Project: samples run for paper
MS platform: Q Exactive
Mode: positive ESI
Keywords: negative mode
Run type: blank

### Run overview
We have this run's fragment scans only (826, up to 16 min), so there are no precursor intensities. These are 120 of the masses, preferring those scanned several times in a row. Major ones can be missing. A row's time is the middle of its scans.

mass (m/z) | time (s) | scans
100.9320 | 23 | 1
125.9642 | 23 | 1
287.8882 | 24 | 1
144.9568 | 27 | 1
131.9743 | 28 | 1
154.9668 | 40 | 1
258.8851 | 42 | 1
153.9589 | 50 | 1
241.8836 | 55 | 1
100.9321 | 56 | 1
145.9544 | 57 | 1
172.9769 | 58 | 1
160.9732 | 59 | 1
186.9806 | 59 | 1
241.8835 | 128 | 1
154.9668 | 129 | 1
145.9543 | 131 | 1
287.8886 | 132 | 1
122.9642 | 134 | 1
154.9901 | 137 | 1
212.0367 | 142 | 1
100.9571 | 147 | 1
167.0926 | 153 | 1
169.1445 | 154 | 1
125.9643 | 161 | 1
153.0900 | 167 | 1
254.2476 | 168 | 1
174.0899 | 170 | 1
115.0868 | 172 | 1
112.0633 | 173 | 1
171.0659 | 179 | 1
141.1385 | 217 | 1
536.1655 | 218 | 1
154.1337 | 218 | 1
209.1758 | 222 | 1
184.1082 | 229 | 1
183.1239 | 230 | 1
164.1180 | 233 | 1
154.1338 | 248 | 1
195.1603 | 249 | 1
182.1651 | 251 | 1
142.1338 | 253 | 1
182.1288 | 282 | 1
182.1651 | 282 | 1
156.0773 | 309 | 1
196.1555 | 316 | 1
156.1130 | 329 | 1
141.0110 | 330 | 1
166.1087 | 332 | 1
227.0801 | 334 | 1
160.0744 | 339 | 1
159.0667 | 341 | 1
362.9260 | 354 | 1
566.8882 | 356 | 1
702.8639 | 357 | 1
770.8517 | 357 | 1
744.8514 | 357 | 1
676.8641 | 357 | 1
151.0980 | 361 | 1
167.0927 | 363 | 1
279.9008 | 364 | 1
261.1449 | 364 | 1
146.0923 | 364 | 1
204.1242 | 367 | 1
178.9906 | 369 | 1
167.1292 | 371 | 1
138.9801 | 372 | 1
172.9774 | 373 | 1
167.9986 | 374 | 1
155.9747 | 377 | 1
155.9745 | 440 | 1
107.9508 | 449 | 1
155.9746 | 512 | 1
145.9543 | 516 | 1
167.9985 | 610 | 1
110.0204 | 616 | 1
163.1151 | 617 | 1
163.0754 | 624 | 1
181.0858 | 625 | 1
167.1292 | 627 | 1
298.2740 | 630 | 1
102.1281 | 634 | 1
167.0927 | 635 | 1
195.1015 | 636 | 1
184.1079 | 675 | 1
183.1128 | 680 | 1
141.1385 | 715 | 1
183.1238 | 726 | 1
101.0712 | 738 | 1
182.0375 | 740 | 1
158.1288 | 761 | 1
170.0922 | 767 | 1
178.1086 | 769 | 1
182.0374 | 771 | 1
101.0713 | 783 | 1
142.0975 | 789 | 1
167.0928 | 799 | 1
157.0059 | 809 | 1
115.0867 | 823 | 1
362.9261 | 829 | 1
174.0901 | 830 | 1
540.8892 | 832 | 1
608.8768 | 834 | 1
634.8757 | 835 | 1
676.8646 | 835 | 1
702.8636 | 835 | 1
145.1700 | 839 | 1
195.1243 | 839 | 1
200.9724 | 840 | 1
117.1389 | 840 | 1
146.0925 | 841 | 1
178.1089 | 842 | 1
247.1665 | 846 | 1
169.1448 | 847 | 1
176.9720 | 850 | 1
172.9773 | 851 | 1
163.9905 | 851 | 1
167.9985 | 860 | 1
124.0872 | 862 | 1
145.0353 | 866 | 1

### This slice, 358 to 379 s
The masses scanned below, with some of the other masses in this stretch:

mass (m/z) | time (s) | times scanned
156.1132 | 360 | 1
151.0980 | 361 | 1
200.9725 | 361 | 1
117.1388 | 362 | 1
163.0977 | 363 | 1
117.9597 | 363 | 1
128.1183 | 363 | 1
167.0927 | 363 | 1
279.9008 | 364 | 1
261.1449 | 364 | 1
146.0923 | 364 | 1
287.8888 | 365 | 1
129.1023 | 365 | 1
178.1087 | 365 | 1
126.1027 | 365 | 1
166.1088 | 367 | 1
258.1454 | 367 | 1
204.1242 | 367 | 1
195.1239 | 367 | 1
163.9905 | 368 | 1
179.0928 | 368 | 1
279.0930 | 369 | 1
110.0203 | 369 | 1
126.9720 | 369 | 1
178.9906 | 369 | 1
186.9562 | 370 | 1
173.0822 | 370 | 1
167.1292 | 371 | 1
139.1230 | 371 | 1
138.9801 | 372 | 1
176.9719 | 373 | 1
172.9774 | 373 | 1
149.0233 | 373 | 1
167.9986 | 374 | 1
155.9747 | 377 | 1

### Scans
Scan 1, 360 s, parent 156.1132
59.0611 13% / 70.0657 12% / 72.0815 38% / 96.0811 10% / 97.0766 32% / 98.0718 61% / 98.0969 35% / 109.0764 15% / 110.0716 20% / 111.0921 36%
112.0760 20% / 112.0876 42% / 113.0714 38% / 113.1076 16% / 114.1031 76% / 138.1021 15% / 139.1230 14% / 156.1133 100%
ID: Ion formula C7H14N3O+; adduct and structure open. (p = 0.97).
Peak assignments:
- 59.0611 C2H7N2+ (C5H7NO lost)
- 70.0657 C4H8N+ (C3H6N2O lost)
- 72.0815 C4H10N+ (C3H4N2O lost)
- 96.0811 C6H10N+ (CH4N2O lost)
- 97.0766 C5H9N2+ (C2H5NO lost)
- 98.0718 C4H8N3+ (C3H6O lost)
- 98.0969 C6H12N+ (CH2N2O lost)
- 109.0764 C6H9N2+ (CH5NO lost)
- 110.0716 C5H8N3+ (C2H6O lost)
- 111.0921 C6H11N2+ (CH3NO lost)
- 112.0760 C6H10NO+ (CH4N2 lost)
- 112.0876 C5H10N3+ (C2H4O lost)
- 113.0714 C5H9N2O+ (C2H5N lost)
- 113.1076 C6H13N2+ (HNCO lost)
- 114.1031 C5H12N3+ (C2H2O lost)
- 138.1021 C7H12N3+ (H2O lost)
- 156.1133 C7H14N3O+ precursor

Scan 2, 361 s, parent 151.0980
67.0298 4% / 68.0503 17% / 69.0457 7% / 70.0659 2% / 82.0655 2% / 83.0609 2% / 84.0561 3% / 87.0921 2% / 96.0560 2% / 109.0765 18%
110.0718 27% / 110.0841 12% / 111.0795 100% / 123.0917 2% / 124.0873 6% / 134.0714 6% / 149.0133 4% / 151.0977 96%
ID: Ion formula C7H11N4+; adduct and structure open. (p = 0.99).
Peak assignments:
- 68.0503 C4H6N+ (C3H5N3 lost)
- 69.0457 C3H5N2+ (C4H6N2 lost)
- 109.0765 C6H9N2+ (CH2N2 lost)
- 110.0718 C5H8N3+ (C2H3N lost)
- 124.0873 C6H10N3+ (HCN lost)
- 134.0714 C7H8N3+ (NH3 lost)
- 151.0977 C7H11N4+ precursor

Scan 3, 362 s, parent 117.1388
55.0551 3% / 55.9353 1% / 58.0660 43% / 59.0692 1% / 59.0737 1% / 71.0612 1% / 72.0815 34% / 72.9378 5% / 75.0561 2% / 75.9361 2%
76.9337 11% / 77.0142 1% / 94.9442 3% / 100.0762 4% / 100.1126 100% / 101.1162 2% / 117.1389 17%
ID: Likely formula C6H16N2 ([M+H]+, ion C6H17N2+). (p = 0.94).
Peak assignments:
- 58.0660 C3H8N+ (C3H9N lost)
- 72.0815 C4H10N+ (C2H7N lost)
- 100.1126 C6H14N+ (NH3 lost)
- 117.1389 C6H17N2+ precursor

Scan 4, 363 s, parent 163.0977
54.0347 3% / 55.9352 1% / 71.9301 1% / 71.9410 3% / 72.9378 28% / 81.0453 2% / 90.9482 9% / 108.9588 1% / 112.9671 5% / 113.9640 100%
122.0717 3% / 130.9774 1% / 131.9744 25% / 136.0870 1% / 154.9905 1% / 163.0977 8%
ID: Ion formula C8H11N4+; adduct and structure open. This scan alone may not settle the call. Some main peaks are unassigned, so the spectrum may be mixed.

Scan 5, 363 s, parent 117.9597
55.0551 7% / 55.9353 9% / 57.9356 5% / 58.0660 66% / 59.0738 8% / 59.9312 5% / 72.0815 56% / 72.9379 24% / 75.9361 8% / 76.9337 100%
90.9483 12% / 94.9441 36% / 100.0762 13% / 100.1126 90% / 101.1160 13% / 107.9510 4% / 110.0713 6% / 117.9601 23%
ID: Likely inorganic or metal-containing ion. (p = 0.80)

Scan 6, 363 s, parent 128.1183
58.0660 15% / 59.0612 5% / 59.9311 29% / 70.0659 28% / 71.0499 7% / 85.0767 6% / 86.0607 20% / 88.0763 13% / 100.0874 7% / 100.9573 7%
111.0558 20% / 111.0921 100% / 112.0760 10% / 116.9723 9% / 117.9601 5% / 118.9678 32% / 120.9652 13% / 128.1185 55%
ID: Likely formula C6H13N3 ([M+H]+, ion C6H14N3+). (p = 0.85).
Peak assignments:
- 58.0660 C3H8N+ (C3H6N2 lost)
- 59.0612 C2H7N2+ (C4H7N lost)
- 70.0659 C4H8N+ (C2H6N2 lost)
- 85.0767 C4H9N2+ (C2H5N lost)
- 100.0874 C4H10N3+ (C2H4 lost)
- 111.0921 C6H11N2+ (NH3 lost)
- 128.1185 C6H14N3+ precursor

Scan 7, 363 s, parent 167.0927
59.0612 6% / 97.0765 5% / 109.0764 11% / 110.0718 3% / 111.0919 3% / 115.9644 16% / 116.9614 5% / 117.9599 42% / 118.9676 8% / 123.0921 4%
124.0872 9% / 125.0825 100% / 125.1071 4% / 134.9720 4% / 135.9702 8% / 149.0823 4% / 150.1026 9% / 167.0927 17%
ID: Likely formula C7H10N4O ([M+H]+, ion C7H11N4O+). (p = 0.87).
Peak assignments:
- 59.0612 C2H7N2+
- 97.0765 C5H9N2+ (C2H2N2O lost)
- 109.0764 C6H9N2+ (CH2N2O lost)
- 124.0872 C6H10N3+ (HNCO lost)
- 125.0825 C5H9N4+ (C2H2O lost)
- 149.0823 C7H9N4+ (H2O lost)
- 167.0927 C7H11N4O+ precursor

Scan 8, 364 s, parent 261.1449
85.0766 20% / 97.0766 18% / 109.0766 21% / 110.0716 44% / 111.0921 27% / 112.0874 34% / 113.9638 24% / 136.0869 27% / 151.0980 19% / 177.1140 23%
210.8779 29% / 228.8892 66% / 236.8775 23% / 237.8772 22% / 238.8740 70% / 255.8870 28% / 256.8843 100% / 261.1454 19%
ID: Small ions: 85.0766 C4H9N2+.

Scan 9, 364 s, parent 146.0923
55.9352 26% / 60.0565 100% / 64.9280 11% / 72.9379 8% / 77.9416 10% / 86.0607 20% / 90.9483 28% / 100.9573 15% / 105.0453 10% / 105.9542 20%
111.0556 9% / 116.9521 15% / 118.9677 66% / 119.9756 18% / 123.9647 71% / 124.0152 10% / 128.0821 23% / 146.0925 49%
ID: Likely formula C5H11N3O2 ([M+H]+, ion C5H12N3O2+). Some main peaks are unassigned, so the spectrum may be mixed.

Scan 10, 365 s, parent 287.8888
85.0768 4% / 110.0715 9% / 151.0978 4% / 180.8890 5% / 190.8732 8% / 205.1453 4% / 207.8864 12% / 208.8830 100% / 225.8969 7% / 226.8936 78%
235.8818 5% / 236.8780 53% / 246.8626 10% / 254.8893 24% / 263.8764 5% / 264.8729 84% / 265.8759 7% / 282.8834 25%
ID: Likely inorganic or metal-containing ion. (p = 0.80)

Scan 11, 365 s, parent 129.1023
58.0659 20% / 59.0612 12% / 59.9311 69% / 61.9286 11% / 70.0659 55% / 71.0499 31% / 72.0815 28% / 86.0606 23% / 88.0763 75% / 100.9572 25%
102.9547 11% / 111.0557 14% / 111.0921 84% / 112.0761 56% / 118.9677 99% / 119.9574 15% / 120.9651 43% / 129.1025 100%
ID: Ion formula C6H13N2O+; adduct and structure open. (p = 1.00).
Peak assignments:
- 58.0659 C3H8N+ (C3H5NO lost)
- 59.0612 C2H7N2+ (C4H6O lost)
- 70.0659 C4H8N+ (C2H5NO lost)
- 71.0499 C4H7O+ (C2H6N2 lost)
- 72.0815 C4H10N+ (C2H3NO lost)
- 86.0606 C4H8NO+ (C2H5N lost)
- 88.0763 C4H10NO+ (C2H3N lost)
- 111.0921 C6H11N2+ (H2O lost)
- 112.0761 C6H10NO+ (NH3 lost)
- 129.1025 C6H13N2O+ precursor

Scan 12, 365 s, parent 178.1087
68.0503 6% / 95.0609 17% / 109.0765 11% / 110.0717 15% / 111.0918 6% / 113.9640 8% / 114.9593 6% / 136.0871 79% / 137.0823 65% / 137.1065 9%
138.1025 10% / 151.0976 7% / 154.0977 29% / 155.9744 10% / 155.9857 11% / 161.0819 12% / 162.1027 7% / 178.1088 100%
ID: Ion formula C8H12N5+; adduct and structure open. (p = 0.93).
Peak assignments:
- 68.0503 C4H6N+
- 95.0609 C5H7N2+ (C3H5N3 lost)
- 109.0765 C6H9N2+ (C2H3N3 lost)
- 110.0717 C5H8N3+ (C3H4N2 lost)
- 111.0918 C6H11N2+ (C2HN3 lost)
- 136.0871 C7H10N3+ (CH2N2 lost)
- 137.0823 C6H9N4+ (C2H3N lost)
- 138.1025 C7H12N3+ (CN2 lost)
- 151.0976 C7H11N4+ (HCN lost)
- 161.0819 C8H9N4+ (NH3 lost)
- 178.1088 C8H12N5+ precursor

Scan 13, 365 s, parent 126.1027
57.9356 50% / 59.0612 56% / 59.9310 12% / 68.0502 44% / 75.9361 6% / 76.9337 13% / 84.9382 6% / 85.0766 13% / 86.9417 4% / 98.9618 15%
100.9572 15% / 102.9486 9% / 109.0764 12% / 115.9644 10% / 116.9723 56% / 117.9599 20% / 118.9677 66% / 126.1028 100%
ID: Likely formula C6H11N3 ([M+H]+, ion C6H12N3+). Some main peaks are unassigned, so the spectrum may be mixed.

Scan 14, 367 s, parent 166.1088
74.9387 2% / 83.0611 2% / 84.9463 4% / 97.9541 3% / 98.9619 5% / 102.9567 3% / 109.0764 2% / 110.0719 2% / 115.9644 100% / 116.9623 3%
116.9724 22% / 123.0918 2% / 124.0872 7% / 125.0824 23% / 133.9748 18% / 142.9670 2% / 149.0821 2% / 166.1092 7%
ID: Best ion formula, uncertain: C7H12N5+. Some main peaks are unassigned, so the spectrum may be mixed.

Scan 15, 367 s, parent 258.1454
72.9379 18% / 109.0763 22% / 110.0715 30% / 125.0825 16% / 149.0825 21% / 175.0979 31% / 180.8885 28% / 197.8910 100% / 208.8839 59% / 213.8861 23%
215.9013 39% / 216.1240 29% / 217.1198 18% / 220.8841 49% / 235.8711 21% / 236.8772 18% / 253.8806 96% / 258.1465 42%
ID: Ion formula C12H16N7+; adduct and structure open. This ion alone may not settle the call. Some main peaks are unassigned, so the spectrum may be mixed.

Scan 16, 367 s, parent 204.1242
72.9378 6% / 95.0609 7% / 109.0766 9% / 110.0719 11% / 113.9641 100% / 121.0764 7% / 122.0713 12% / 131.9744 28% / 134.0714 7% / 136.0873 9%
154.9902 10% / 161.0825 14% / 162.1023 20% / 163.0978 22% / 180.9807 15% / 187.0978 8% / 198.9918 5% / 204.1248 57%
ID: Ion formula C10H14N5+; adduct and structure open. This ion alone may not settle the call. Some main peaks are unassigned, so the spectrum may be mixed.

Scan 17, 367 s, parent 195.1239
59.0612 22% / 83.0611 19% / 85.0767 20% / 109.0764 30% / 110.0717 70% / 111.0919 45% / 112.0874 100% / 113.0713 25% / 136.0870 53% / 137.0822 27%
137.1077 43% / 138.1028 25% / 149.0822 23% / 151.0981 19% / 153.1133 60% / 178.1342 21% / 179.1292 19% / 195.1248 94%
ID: Likely formula C9H14N4O ([M+H]+, ion C9H15N4O+). (p = 0.79).
Peak assignments:
- 59.0612 C2H7N2+
- 83.0611 C4H7N2+
- 85.0767 C4H9N2+
- 109.0764 C6H9N2+ (C3H6N2O lost)
- 110.0717 C5H8N3+ (C4H7NO lost)
- 111.0919 C6H11N2+ (C3H4N2O lost)
- 112.0874 C5H10N3+ (C4H5NO lost)
- 113.0713 C5H9N2O+ (C4H6N2 lost)
- 136.0870 C7H10N3+ (C2H5NO lost)
- 137.0822 C6H9N4+ (C3H6O lost)
- 137.1077 C8H13N2+ (CH2N2O lost)
- 138.1028 C7H12N3+ (C2H3NO lost)
- 149.0822 C7H9N4+ (C2H6O lost)
- 151.0981 C7H11N4+ (C2H4O lost)
- 153.1133 C7H13N4+ (C2H2O lost)
- 195.1248 C9H15N4O+ precursor

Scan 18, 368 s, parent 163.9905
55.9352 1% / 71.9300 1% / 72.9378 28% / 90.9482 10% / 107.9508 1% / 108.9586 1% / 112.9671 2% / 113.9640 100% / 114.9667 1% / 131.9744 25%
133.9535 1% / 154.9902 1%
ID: Likely inorganic or metal-containing ion. (p = 0.80)

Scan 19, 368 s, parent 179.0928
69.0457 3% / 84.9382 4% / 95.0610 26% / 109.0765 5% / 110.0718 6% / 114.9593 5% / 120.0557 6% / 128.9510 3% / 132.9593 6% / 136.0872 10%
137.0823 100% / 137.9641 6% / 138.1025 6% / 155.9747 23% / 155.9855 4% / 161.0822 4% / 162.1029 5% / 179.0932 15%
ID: Best ion formula, uncertain: C8H11N4O+. This spectrum alone may not be enough to confirm it. (p = 0.70).
Peak assignments:
- 95.0610 C5H7N2+ (C3H4N2O lost)
- 109.0765 C6H9N2+ (C2H2N2O lost)
- 110.0718 C5H8N3+ (C3H3NO lost)
- 120.0557 C6H6N3+ (C2H5NO lost)
- 136.0872 C7H10N3+ (HNCO lost)
- 137.0823 C6H9N4+ (C2H2O lost)
- 161.0822 C8H9N4+ (H2O lost)
- 179.0932 C8H11N4O+ precursor

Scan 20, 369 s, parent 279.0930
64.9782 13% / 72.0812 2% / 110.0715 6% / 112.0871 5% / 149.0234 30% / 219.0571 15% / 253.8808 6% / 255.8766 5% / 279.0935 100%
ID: Ranked ion formulas (unconfirmed): C14H16ClN2O2+ 0.11. Small ions: 72.0812 C4H10N+.

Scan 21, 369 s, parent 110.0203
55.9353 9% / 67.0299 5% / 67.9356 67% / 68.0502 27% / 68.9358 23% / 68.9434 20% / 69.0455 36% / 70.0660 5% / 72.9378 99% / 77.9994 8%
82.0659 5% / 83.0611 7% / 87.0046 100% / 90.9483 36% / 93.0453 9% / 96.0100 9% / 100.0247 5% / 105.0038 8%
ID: No confident match or formula.

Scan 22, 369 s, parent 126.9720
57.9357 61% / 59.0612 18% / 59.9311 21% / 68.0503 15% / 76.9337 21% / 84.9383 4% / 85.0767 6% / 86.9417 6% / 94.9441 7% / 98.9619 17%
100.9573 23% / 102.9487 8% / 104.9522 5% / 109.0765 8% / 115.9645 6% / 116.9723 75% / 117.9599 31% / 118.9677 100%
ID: Likely inorganic or metal-containing ion. (p = 0.80)

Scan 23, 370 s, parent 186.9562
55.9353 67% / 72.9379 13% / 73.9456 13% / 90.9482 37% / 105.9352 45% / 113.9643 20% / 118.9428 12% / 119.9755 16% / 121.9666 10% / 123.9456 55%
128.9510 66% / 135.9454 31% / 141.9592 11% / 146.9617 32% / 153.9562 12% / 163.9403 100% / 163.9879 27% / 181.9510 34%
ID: Likely inorganic or metal-containing ion. (p = 0.80)

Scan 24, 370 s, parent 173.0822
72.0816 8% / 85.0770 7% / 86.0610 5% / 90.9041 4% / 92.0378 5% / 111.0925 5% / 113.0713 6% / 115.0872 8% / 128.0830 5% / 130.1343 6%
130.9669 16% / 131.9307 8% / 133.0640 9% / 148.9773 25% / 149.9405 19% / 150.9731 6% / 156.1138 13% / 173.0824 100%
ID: Small ions: 115.0872 C5H11N2O+.

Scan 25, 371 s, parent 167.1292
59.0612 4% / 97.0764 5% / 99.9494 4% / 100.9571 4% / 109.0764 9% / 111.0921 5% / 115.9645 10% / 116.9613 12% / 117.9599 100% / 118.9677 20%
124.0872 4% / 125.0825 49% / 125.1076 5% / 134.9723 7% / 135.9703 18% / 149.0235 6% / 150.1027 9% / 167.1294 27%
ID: Ion formula C8H15N4+; adduct and structure open. This ion alone may not settle the call. Some main peaks are unassigned, so the spectrum may be mixed.

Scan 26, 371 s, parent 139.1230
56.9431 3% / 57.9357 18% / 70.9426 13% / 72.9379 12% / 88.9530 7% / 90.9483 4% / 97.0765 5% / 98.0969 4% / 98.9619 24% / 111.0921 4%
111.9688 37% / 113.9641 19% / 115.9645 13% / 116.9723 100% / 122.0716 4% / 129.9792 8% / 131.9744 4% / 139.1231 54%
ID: Best ion formula, uncertain: C8H15N2+. This spectrum alone may not be enough to confirm it. Some main peaks are unassigned, so the spectrum may be mixed.

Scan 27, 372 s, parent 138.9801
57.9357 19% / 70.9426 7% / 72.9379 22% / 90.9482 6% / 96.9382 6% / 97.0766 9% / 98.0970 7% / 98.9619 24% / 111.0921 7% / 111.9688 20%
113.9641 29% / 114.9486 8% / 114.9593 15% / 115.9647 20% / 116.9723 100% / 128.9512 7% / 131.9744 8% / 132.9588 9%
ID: Likely inorganic or metal-containing ion. (p = 0.80)

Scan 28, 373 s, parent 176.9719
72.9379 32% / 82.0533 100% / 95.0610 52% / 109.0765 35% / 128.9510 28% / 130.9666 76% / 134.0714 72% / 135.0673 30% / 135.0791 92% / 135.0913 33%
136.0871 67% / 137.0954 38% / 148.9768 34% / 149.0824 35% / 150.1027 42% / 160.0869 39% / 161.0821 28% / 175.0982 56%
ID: Mass differences fit CO to 148.9768, CH2O2 to 130.9666.

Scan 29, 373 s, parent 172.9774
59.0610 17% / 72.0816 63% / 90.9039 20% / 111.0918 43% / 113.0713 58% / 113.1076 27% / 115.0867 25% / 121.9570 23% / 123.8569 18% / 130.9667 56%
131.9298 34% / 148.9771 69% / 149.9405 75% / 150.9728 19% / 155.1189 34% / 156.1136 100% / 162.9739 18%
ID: Mass differences fit C2H2O to 130.9667.

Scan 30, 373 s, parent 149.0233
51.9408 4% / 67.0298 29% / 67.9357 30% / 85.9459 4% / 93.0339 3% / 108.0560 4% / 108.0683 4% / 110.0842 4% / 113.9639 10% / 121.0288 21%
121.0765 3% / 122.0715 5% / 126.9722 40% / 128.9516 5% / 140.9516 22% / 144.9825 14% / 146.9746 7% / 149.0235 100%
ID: Mass differences fit CO to 121.0288. Small ions: 67.0298 C3H3N2+.

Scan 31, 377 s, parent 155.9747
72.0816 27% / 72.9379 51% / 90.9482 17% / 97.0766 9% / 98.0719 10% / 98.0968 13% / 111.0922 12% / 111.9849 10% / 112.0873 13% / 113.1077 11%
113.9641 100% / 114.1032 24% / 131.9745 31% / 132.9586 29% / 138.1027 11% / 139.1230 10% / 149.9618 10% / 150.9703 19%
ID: Mass differences fit C2H2O to 113.9641, CO2 to 111.9849.

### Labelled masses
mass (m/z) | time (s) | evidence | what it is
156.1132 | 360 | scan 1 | C7H14N3O+
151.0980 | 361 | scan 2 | C7H11N4+
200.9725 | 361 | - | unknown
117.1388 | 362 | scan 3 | probably C6H16N2 [M+H]+
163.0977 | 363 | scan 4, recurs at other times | probably C8H11N4+ (the spectrum may be mixed) (perhaps background, or a peak's tail)
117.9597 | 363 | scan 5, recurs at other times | probably an inorganic or metal-containing ion (perhaps background, or a peak's tail)
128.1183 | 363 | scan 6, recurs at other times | probably C6H13N3 [M+H]+ (perhaps background, or a peak's tail)
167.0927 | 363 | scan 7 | probably C7H10N4O [M+H]+
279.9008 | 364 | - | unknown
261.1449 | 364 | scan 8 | unknown
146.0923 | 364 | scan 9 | probably C5H11N3O2 [M+H]+ (the spectrum may be mixed)
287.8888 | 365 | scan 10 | probably an inorganic or metal-containing ion
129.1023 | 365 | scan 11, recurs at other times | C6H13N2O+ (perhaps background, or a peak's tail)
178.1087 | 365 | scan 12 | C8H12N5+
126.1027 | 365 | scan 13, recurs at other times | probably C6H11N3 [M+H]+ (the spectrum may be mixed) (perhaps background, or a peak's tail)
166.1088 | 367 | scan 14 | tentatively C7H12N5+ (the spectrum may be mixed)
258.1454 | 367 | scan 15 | probably C12H16N7+ (the spectrum may be mixed)
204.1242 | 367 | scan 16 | probably C10H14N5+ (the spectrum may be mixed)
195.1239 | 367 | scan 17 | probably C9H14N4O [M+H]+
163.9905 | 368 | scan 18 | probably an inorganic or metal-containing ion
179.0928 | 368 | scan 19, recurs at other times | tentatively C8H11N4O+ (perhaps background, or a peak's tail)
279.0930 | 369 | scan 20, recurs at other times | unknown (perhaps background, or a peak's tail)
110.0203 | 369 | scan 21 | unknown
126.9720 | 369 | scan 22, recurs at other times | probably an inorganic or metal-containing ion (perhaps background, or a peak's tail)
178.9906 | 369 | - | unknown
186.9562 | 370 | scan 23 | probably an inorganic or metal-containing ion
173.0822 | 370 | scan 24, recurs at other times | unknown (perhaps background, or a peak's tail)
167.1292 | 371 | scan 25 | probably C8H15N4+ (the spectrum may be mixed)
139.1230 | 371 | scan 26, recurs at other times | tentatively C8H15N2+ (the spectrum may be mixed) (perhaps background, or a peak's tail)
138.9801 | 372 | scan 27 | probably an inorganic or metal-containing ion
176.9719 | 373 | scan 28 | unknown
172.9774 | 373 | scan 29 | unknown
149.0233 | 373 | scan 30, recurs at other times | unknown (perhaps background, or a peak's tail)
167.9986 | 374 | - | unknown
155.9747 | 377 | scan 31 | unknown